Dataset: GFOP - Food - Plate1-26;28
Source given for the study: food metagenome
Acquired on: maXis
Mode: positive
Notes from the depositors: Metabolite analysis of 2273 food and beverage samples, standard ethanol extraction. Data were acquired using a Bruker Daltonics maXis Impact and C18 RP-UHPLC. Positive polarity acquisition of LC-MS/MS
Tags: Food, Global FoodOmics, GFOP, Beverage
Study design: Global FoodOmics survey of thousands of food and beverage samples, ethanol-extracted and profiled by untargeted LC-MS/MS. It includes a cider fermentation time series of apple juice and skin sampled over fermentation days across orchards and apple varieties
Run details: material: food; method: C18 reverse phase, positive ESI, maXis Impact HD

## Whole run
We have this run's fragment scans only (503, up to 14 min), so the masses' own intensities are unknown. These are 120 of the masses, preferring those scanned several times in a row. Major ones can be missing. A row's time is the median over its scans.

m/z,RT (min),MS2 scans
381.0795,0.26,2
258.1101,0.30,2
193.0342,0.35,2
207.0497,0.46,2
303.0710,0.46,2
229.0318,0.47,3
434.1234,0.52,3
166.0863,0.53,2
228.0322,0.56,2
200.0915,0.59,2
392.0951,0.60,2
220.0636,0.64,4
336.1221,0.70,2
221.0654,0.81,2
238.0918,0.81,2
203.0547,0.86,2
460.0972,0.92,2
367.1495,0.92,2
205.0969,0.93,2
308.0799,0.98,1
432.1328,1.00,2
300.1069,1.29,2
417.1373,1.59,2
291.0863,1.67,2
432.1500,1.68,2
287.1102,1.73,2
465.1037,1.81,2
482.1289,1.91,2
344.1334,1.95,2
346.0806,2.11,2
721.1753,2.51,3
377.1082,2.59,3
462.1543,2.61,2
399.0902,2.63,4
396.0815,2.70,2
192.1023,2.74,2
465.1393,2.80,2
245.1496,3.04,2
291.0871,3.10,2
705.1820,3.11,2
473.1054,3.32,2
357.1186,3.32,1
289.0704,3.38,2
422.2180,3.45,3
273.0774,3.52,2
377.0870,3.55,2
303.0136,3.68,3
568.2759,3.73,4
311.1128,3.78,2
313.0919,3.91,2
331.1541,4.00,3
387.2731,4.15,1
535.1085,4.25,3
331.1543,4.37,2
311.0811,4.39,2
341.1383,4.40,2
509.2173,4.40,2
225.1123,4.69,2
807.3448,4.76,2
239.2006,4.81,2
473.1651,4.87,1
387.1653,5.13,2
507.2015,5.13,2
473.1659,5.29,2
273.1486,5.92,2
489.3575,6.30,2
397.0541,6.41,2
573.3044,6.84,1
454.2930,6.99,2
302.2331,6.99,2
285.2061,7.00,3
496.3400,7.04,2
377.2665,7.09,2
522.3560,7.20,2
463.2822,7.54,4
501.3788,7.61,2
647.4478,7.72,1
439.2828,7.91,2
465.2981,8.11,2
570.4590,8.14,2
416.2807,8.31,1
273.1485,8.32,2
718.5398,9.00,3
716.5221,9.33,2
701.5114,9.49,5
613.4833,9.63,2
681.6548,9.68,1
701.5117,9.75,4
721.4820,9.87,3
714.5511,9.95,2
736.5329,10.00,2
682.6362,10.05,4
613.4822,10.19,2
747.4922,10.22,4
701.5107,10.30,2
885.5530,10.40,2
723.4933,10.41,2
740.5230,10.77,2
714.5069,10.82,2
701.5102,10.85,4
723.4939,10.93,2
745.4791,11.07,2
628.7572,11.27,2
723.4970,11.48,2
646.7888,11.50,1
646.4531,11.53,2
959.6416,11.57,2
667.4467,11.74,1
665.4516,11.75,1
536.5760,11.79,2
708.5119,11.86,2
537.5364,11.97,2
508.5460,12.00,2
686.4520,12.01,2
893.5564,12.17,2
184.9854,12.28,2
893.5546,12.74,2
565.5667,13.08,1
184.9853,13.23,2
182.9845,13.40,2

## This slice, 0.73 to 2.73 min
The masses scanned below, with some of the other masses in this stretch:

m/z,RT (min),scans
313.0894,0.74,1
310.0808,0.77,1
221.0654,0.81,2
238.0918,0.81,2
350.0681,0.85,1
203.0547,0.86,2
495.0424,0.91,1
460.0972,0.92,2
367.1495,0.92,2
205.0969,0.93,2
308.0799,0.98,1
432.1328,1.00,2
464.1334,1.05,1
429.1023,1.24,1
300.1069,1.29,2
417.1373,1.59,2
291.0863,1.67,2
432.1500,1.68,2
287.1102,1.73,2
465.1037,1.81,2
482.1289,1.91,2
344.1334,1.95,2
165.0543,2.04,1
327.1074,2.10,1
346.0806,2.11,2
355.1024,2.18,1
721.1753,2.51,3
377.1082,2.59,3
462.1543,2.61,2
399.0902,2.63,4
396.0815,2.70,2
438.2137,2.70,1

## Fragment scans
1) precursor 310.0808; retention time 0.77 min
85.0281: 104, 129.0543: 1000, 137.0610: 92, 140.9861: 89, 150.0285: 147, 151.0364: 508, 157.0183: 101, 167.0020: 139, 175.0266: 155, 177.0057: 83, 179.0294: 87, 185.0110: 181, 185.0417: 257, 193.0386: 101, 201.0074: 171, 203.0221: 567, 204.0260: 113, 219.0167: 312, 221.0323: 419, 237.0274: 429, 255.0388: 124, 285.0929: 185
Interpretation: Mass differences fit C3H9NO2 to 219.0167. Fragments with one fitting formula: 85.0281 C4H5O2+.

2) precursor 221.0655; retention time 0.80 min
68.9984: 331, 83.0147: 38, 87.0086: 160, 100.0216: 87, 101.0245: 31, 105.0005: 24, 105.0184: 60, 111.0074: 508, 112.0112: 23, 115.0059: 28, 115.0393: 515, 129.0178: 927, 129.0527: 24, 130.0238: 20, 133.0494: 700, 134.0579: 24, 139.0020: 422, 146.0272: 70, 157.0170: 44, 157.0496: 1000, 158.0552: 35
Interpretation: Likely formula C8H12O7 ([M+H]+, ion C8H13O7+). Estimated probability 0.96. Likely class: Carboxylic acids and derivatives.
Structure candidates for C8H12O7 [M+H]+, most likely first: 2-(2-ethoxy-2-oxoethyl)-2-hydroxybutanedioic acid, CCOC(=O)CC(O)(CC(=O)O)C(=O)O (40%); Citronensauredimethylester, COC(=O)CC(O)(CC(=O)OC)C(=O)O (4%); 3-ethoxycarbonyl-3-hydroxypentanedioic acid, CCOC(=O)C(O)(CC(=O)O)CC(=O)O (3%); not listed (53%)
Fragment ions: 157.0496 C7H9O4+; 133.0494 C5H9O4+; 129.0178 C5H5O4+; 115.0393 C5H7O3+; 111.0074 C5H3O3+; 105.0184 C3H5O4+

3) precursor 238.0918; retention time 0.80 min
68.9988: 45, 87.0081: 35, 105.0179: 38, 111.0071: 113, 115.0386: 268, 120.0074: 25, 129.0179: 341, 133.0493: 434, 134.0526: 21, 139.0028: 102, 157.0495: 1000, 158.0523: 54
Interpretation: Comes out with scan 2, and together they fit one molecule, C8H12O7, as [M+H]+ there and [M+NH4]+ here. So this ion is probably C8H16NO7+.
Structure candidates for C8H12O7 [M+NH4]+, most likely first: 2-(2-ethoxy-2-oxoethyl)-2-hydroxybutanedioic acid, CCOC(=O)CC(O)(CC(=O)O)C(=O)O (24%); 3-ethoxycarbonyl-3-hydroxypentanedioic acid, CCOC(=O)C(O)(CC(=O)O)CC(=O)O (6%); not listed (70%)
Fragment ions: 157.0495 C7H9O4+; 133.0493 C5H9O4+; 129.0179 C5H5O4+; 115.0386 C5H7O3+; 111.0071 C5H3O3+

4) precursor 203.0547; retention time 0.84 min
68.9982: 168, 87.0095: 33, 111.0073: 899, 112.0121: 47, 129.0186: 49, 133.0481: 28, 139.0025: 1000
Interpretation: Appears at about the same time as scan 2, and the two masses fit one molecule, C8H12O7, as [M+H]+ there and [M+H-H2O]+ here. That would make the ion C8H11O6+.
Fragment ions: 129.0186 C5H5O4+; 111.0073 C5H3O3+

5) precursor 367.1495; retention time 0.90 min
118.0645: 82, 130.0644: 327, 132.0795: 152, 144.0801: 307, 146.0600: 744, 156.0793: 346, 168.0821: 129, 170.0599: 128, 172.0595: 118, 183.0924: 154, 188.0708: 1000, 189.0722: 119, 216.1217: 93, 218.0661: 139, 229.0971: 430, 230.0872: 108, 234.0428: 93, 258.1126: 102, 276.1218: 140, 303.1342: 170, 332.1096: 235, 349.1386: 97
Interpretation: Formula C17H22N2O7, ion [M+H]+. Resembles 1-beta-D-Glucopyranosyl-L-tryptophan (NC(Cc1cn(C2OC(CO)C(O)C(O)C2O)c2ccccc12)C(=O)O) but not peak for peak; possibly an isomer. Compound class: Nucleoside and nucleotide analogues.
Fragment ions: 303.1342 C16H19N2O4+; 276.1218 C15H18NO4+; 258.1126 C15H16NO3+; 229.0971 C13H13N2O2+; 218.0661 C8H12NO6+; 188.0708 C11H10NO2+; 183.0924 C12H11N2+; 172.0595 C7H10NO4+; 170.0599 C11H8NO+; 146.0600 C9H8NO+; 144.0801 C10H10N+; 130.0644 C9H8N+; 118.0645 C8H8N+

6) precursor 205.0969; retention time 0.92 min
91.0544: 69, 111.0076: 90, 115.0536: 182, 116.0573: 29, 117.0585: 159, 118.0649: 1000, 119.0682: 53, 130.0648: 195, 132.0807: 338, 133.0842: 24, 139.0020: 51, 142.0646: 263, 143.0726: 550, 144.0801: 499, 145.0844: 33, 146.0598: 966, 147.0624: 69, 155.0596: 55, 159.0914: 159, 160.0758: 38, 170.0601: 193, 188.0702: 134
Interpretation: C11H12N2O2, seen as [M+H]+. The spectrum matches Tryptophan, NC(Cc1c[nH]c2ccccc12)C(=O)O (MSI level 2). Compound class: Organoheterocyclic compounds / Indoles and derivatives.
Fragment ions: 188.0702 C11H10NO2+; 170.0601 C11H8NO+; 159.0914 C10H11N2+ tryptophan immonium; 146.0598 C9H8NO+; 144.0801 C10H10N+; 143.0726 C10H9N+•; 142.0646 C10H8N+; 132.0807 C9H10N+ from *Cc1c[nH]c2ccccc12; 130.0648 C9H8N+ indolylmethyl (quinolinium); 118.0649 C8H8N+ from *c1c[nH]c2ccccc12; 115.0536 C9H7+; 91.0544 C7H7+

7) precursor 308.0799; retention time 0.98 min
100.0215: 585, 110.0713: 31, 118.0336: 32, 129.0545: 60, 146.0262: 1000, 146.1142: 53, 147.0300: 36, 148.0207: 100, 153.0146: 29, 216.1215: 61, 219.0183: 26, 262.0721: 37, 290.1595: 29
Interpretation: Best ion formula, uncertain: C11H18NO7S+. Estimated probability 0.77.
Fragment ions: 148.0207 C8H6NS+; 146.0262 C5H8NO2S+; 129.0545 C6H9O3+; 100.0215 C4H6NS+

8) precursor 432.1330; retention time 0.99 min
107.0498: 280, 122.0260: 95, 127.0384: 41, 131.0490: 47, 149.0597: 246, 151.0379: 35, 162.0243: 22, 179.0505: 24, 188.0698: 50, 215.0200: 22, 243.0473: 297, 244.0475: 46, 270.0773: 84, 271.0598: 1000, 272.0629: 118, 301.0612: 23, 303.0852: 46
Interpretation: Fragments with one fitting formula: 107.0498 C7H7O+.

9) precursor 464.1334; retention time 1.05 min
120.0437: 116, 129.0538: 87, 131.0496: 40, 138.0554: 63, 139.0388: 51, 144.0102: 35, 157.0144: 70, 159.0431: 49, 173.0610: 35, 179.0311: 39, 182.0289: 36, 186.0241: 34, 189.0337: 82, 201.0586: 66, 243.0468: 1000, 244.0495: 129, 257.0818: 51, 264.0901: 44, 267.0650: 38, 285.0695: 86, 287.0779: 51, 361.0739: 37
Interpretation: Candidate ion formulas, none certain: C17H26N3O10S+ 0.58. Top candidate: [M+H]+ of C17H25N3O10S. Assuming C17H26N3O10S+: fragment formulas: 285.0695 C15H13N2O2S+, 264.0901 C10H18NO5S+, 257.0818 C15H13O4+, 201.0586 C9H13O3S+, 159.0431 C10H7O2+, 139.0388 C7H7O3+, 138.0554 C7H8NO2+, 131.0496 C9H7O+, 129.0538 C6H9O3+, 120.0437 C7H6NO+.

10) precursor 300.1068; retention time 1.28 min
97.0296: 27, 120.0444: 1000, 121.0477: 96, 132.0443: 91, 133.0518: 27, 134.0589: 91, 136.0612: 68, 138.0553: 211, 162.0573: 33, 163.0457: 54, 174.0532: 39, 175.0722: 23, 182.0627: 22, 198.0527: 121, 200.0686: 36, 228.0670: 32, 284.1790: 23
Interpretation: Likely formula C13H17NO7 ([M+H]+, ion C13H18NO7+). Estimated probability 0.98.
Structure candidates for C13H17NO7 [M+H]+, most likely first: anthraniloyl-O-glucose, Nc1ccccc1C(=O)OC1OC(CO)C(O)C(O)C1O (46%); O=C(O)c1ccccc1NC1OC(CO)C(O)C(O)C1O (6%); not listed (48%)
Fragment ions: 198.0527 C9H10O5+•; 138.0553 C7H8NO2+; 136.0612 C4H10NO4+; 132.0443 C8H6NO+; 120.0444 C7H6NO+

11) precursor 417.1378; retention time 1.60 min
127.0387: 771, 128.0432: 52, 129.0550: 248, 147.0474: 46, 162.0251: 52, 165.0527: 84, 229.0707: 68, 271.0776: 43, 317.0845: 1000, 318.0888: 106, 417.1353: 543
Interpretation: Fragments with one fitting formula: 129.0550 C6H9O3+, 127.0387 C6H7O3+.

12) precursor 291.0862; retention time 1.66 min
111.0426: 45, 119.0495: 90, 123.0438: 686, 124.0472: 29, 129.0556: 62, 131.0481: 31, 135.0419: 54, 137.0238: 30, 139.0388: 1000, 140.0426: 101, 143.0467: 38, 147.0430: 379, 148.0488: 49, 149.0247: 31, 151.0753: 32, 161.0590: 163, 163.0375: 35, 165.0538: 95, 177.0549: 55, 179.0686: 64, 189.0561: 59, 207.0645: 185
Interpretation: C15H14O6, seen as [M+H]+. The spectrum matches epicatechin, Oc1cc(O)c2c(c1)OC(c1ccc(O)c(O)c1)C(O)C2 (MSI level 2). Compound class: Phenylpropanoids and polyketides > Flavonoids.
Fragment ions: 207.0645 C11H11O4+; 177.0549 C10H9O3+; 165.0538 C9H9O3+; 161.0590 C10H9O2+; 147.0430 C9H7O2+; 139.0388 C7H7O3+; 137.0238 C7H5O3+; 131.0481 C9H7O+; 123.0438 C7H7O2+; 119.0495 C8H7O+

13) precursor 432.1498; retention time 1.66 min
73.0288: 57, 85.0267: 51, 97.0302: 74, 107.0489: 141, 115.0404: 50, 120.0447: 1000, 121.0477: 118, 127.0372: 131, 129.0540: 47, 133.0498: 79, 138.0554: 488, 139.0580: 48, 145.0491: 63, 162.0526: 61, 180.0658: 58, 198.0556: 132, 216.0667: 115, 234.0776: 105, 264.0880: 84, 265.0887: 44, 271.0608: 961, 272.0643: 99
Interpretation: Likely formula C18H25NO11 ([M+H]+, ion C18H26NO11+). Estimated probability 0.98.
Structure candidates for C18H25NO11 [M+H]+, most likely first: Nc1ccccc1C(=O)OC1OC(COC2OCC(O)C(O)C2O)C(O)C(O)C1O (in silico) (16%); Nc1ccccc1C(=O)OC1OC(CO)C(O)C(O)C1OC1OCC(O)C(O)C1O (in silico) (4%); not listed (80%)
Fragment ions: 271.0608 C15H11O5+; 198.0556 C12H8NO2+; 180.0658 C9H10NO3+; 145.0491 C6H9O4+; 138.0554 C7H8NO2+; 133.0498 C5H9O4+; 129.0540 C6H9O3+; 120.0447 C7H6NO+; 107.0489 C7H7O+; 73.0288 C3H5O2+

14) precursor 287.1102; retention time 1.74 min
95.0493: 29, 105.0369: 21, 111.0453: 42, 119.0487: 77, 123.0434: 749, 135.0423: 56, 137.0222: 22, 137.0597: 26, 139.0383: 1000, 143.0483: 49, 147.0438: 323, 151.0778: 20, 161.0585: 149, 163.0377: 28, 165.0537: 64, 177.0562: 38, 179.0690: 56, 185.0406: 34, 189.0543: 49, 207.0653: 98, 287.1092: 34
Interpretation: Candidate ion formulas, none certain: C11H20NaO7+ 0.40.

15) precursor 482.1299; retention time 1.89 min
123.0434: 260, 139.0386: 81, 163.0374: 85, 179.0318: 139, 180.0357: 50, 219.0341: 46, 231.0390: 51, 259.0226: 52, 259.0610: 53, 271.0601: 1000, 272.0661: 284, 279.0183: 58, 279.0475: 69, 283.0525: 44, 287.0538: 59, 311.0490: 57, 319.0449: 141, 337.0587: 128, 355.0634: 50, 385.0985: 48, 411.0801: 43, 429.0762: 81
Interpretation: Likely formula C21H20O12 ([M+NH4]+, ion C21H24NO12+). Estimated probability 0.83.
Fragment ions: 337.0587 C18H11NO6+•; 319.0449 C15H11O8+; 287.0538 C15H11O6+; 271.0601 C15H11O5+; 259.0610 C14H11O5+; 259.0226 C13H7O6+; 139.0386 C7H7O3+; 123.0434 C7H7O2+

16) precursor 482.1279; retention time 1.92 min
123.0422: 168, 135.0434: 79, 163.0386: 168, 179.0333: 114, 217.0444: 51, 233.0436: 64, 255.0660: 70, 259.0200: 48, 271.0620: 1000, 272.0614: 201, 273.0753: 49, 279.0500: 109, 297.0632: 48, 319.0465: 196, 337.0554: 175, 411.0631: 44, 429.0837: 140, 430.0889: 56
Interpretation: The ion is C21H24NO12+. Estimated probability 0.94.
Fragment ions: 337.0554 C15H13O9+; 279.0500 C13H11O7+; 273.0753 C15H13O5+; 272.0614 C7H14NO10+; 255.0660 C15H11O4+; 233.0436 C12H9O5+; 179.0333 C9H7O4+; 163.0386 C9H7O3+; 135.0434 C8H7O2+

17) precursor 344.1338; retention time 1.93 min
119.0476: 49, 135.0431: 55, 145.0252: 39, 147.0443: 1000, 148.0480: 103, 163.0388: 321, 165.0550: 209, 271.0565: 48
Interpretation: [M+NH4]+ of C15H18O8; a weak lead is Coumaroyl Hexoside, O=C(C=Cc1ccc(O)cc1)OC1OC(CO)C(O)C(O)C1O or something close to it. Estimated probability 0.56. Likely class: Cinnamic acids and derivatives.
Fragment ions: 165.0550 C9H9O3+; 163.0388 C9H7O3+; 147.0443 C9H7O2+; 135.0431 C8H7O2+

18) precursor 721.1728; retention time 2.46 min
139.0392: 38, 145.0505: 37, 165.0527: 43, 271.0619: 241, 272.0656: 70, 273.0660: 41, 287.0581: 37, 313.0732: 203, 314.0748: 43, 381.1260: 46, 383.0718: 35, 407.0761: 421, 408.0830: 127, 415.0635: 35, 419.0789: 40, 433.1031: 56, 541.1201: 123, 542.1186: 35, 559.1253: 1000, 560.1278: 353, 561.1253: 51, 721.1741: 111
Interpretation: [M]+ of C36H33O16; a weak lead is Catechin(4alpha->8)pelargonidin 3-O-beta-glucopyranoside, OCC1OC(Oc2cc3c(O)cc(O)c(C4c5c(O)cc(O)cc5OC(c5ccc(O)c(O)c5)C4O)c3[o+]c2-c2ccc(O)cc2)C(O)C(O)C1O or something close to it. Estimated probability 0.51.
Structure candidates for C36H33O16 [M]+, most likely first: Catechin(4alpha->8)pelargonidin 3-O-beta-glucopyranoside, OCC1OC(Oc2cc3c(O)cc(O)c(C4c5c(O)cc(O)cc5OC(c5ccc(O)c(O)c5)C4O)c3[o+]c2-c2ccc(O)cc2)C(O)C(O)C1O (33%); OCC1OC(Oc2c(-c3ccc(O)cc3)[o+]c3cc(O)cc(O)c3c2-c2c(O)cc(O)c3c2OC(c2ccc(O)c(O)c2)C(O)C3)C(O)C(O)C1O (9%); OCC1OC(Oc2cc3c(O)cc(O)c(C4c5c(O)cc(O)cc5OC(c5ccc(O)cc5)C4O)c3[o+]c2-c2ccc(O)c(O)c2)C(O)C(O)C1O (9%); not listed (49%)
Fragment ions: 721.1741 precursor; 561.1253 C26H25O14+; 559.1253 C30H23O11+; 541.1201 C23H25O15+; 408.0830 C22H16O8+•; 407.0761 C22H15O8+; 381.1260 C29H17O+

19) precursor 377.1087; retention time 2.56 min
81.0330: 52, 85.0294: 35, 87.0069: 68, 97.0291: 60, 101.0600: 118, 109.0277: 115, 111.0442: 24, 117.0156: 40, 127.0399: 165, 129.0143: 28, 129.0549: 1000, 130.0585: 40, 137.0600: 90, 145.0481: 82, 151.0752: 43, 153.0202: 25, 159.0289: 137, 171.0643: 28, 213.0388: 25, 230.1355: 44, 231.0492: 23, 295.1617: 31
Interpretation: [M+H]+ of C15H20O11; a weak lead is Furaneol 4-(6-malonylglucoside), CC1=C(OC2OC(COC(=O)CC(=O)O)C(O)C(O)C2O)C(=O)C(C)O1 or something close to it. Estimated probability 0.53.
Fragment ions: 159.0289 C6H7O5+; 151.0752 C9H11O2+; 137.0600 C8H9O2+; 129.0549 C6H9O3+; 127.0399 C6H7O3+; 109.0277 C6H5O2+; 101.0600 C5H9O2+; 97.0291 C5H5O2+; 87.0069 C3H3O3+; 81.0330 C5H5O+

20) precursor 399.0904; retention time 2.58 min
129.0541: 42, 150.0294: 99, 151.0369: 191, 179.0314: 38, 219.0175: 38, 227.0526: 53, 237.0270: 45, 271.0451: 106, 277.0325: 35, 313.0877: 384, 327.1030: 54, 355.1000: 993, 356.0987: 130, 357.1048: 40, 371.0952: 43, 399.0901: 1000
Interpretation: Appears at about the same time as scan 19, and together they fit one molecule, C15H20O11, as [M+H]+ there and [M+Na]+ here. [M+Na]+ of C15H20O11; a weak lead is Furaneol 4-(6-malonylglucoside), CC1=C(OC2OC(COC(=O)CC(=O)O)C(O)C(O)C2O)C(=O)C(C)O1 or something close to it. Estimated probability 0.56.
Fragment ions: 399.0901 precursor; 371.0952 C14H20NaO10+; 355.1000 C14H20NaO9+; 313.0877 C12H18NaO8+; 271.0451 C11H11O8+; 227.0526 C8H12NaO6+; 151.0369 C6H8NaO3+; 129.0541 C6H9O3+

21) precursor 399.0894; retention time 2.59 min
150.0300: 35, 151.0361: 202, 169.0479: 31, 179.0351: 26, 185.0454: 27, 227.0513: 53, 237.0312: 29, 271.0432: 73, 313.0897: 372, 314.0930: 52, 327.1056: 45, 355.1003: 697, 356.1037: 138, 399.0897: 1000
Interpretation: Elutes with scan 19, and together they fit one molecule, C15H20O11, as [M+H]+ there and [M+Na]+ here. [M+Na]+ of C15H20O11; a weak lead is Furaneol 4-(6-malonylglucoside), CC1=C(OC2OC(COC(=O)CC(=O)O)C(O)C(O)C2O)C(=O)C(C)O1 or something close to it. Estimated probability 0.56.
Fragment ions: 399.0897 precursor; 355.1003 C14H20NaO9+; 313.0897 C12H18NaO8+; 271.0432 C9H12NaO8+; 227.0513 C8H12NaO6+; 169.0479 C6H10NaO4+; 151.0361 C6H8NaO3+

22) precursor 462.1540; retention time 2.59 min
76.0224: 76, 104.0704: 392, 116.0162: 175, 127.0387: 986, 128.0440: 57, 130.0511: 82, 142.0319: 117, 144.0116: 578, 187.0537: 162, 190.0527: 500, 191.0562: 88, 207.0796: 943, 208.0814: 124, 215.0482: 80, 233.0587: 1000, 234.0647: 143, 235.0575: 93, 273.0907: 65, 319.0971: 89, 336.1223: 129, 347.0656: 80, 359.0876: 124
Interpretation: Best ion formula, uncertain: C18H28N3O9S+. This ion alone may not settle the call. Estimated probability 0.66.
Fragment ions: 336.1223 C12H22N3O6S+; 319.0971 C12H19N2O6S+; 273.0907 C11H17N2O4S+; 235.0575 C16H11S+; 190.0527 C7H12NO3S+; 144.0116 C5H6NO2S+; 142.0319 C6H8NOS+; 127.0387 C6H7O3+; 116.0162 C4H6NOS+; 104.0704 C4H10NO2+; 76.0224 C2H6NS+

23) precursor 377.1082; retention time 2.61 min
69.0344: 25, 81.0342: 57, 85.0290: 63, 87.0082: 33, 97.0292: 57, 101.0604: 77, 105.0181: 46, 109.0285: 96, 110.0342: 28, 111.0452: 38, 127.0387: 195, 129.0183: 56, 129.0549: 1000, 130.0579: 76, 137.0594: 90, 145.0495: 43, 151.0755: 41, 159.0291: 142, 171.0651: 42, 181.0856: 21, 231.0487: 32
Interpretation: [M+H]+ of C15H20O11; a weak lead is Furaneol 4-(6-malonylglucoside), CC1=C(OC2OC(COC(=O)CC(=O)O)C(O)C(O)C2O)C(=O)C(C)O1 or something close to it. Estimated probability 0.53.
Fragment ions: 171.0651 C8H11O4+; 159.0291 C6H7O5+; 151.0755 C9H11O2+; 145.0495 C6H9O4+; 137.0594 C8H9O2+; 129.0549 C6H9O3+; 129.0183 C5H5O4+; 127.0387 C6H7O3+; 109.0285 C6H5O2+; 105.0181 C3H5O4+; 101.0604 C5H9O2+; 97.0292 C5H5O2+; 85.0290 C4H5O2+; 81.0342 C5H5O+

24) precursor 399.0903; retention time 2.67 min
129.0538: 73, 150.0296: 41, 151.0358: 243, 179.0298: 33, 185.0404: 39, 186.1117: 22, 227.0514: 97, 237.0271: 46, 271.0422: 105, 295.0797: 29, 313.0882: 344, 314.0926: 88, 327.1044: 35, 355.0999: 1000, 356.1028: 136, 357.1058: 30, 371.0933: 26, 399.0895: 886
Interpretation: Comes out with scan 19, and together they fit one molecule, C15H20O11, as [M+H]+ there and [M+Na]+ here. [M+Na]+ of C15H20O11; a weak lead is Furaneol 4-(6-malonylglucoside), CC1=C(OC2OC(COC(=O)CC(=O)O)C(O)C(O)C2O)C(=O)C(C)O1 or something close to it. Estimated probability 0.56.
Fragment ions: 399.0895 precursor; 355.0999 C14H20NaO9+; 313.0882 C12H18NaO8+; 271.0422 C9H12NaO8+; 227.0514 C8H12NaO6+; 151.0358 C6H8NaO3+; 129.0538 C6H9O3+

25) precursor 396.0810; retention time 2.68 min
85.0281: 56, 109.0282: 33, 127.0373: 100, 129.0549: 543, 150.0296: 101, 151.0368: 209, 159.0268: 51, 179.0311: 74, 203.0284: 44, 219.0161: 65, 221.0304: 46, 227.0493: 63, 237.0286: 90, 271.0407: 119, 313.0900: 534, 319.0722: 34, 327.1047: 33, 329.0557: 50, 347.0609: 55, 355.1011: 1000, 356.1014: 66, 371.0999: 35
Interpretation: Fragments with one fitting formula: 150.0296 C6H4N3O2+, 129.0549 C6H9O3+, 85.0281 C4H5O2+.

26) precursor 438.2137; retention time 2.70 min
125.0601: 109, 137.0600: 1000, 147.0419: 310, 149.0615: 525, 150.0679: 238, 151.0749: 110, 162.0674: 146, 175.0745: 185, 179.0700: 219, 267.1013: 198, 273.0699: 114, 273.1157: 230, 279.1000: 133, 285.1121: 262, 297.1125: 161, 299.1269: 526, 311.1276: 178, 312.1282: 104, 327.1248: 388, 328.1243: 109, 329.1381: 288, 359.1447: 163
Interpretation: Fragments with one fitting formula: 137.0600 C8H9O2+, 125.0601 C7H9O2+.

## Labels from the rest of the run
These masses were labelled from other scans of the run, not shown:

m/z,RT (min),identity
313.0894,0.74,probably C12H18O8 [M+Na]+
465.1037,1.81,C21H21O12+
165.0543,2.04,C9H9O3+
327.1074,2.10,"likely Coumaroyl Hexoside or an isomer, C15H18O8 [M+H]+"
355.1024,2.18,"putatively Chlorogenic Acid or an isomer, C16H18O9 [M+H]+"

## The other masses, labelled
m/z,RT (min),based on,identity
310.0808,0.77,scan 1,not assigned
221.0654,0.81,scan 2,probably C8H12O7 [M+H]+
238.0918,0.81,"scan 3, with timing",probably [M+NH4]+ of the molecule that gives 221.0654 (C8H12O7)
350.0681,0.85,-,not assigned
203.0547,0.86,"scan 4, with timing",probably [M+H-H2O]+ of the molecule that gives 221.0654 (C8H12O7)
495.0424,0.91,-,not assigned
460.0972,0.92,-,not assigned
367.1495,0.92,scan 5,"tentatively 1-beta-D-Glucopyranosyl-L-tryptophan or an isomer, C17H22N2O7 [M+H]+"
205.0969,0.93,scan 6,"putatively Tryptophan, C11H12N2O2 [M+H]+"
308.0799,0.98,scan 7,tentatively C11H18NO7S+
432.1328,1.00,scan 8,not assigned
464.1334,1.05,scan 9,not assigned
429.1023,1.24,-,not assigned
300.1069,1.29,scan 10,probably C13H17NO7 [M+H]+
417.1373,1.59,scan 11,not assigned
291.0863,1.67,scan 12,"putatively epicatechin, C15H14O6 [M+H]+"
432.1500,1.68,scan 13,probably C18H25NO11 [M+H]+
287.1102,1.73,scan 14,not assigned
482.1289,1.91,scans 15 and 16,probably C21H20O12 [M+NH4]+
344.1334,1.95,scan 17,"tentatively Coumaroyl Hexoside or an isomer, C15H18O8 [M+NH4]+"
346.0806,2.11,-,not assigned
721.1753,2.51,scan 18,"tentatively Catechin(4alpha->8)pelargonidin 3-O-beta-glucopyranoside or an isomer, C36H33O16 [M]+"
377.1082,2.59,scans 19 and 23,"tentatively Furaneol 4-(6-malonylglucoside) or an isomer, C15H20O11 [M+H]+"
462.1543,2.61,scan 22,tentatively C18H28N3O9S+
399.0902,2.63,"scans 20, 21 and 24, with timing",probably [M+Na]+ of the molecule that gives 377.1082 (tentatively Furaneol 4-(6-malonylglucoside) or an isomer)
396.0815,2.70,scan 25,not assigned
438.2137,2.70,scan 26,not assigned

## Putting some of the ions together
- At 0.81 min, 3 masses probably come from one molecule, C8H12O7: 221.0654 [M+H]+, 238.0918 [M+NH4]+ and 203.0547 [M+H-H2O]+.
- At 2.59 min, 2 masses probably come from one molecule, tentatively Furaneol 4-(6-malonylglucoside) or an isomer (C15H20O11): 377.1082 [M+H]+ and 399.0902 [M+Na]+.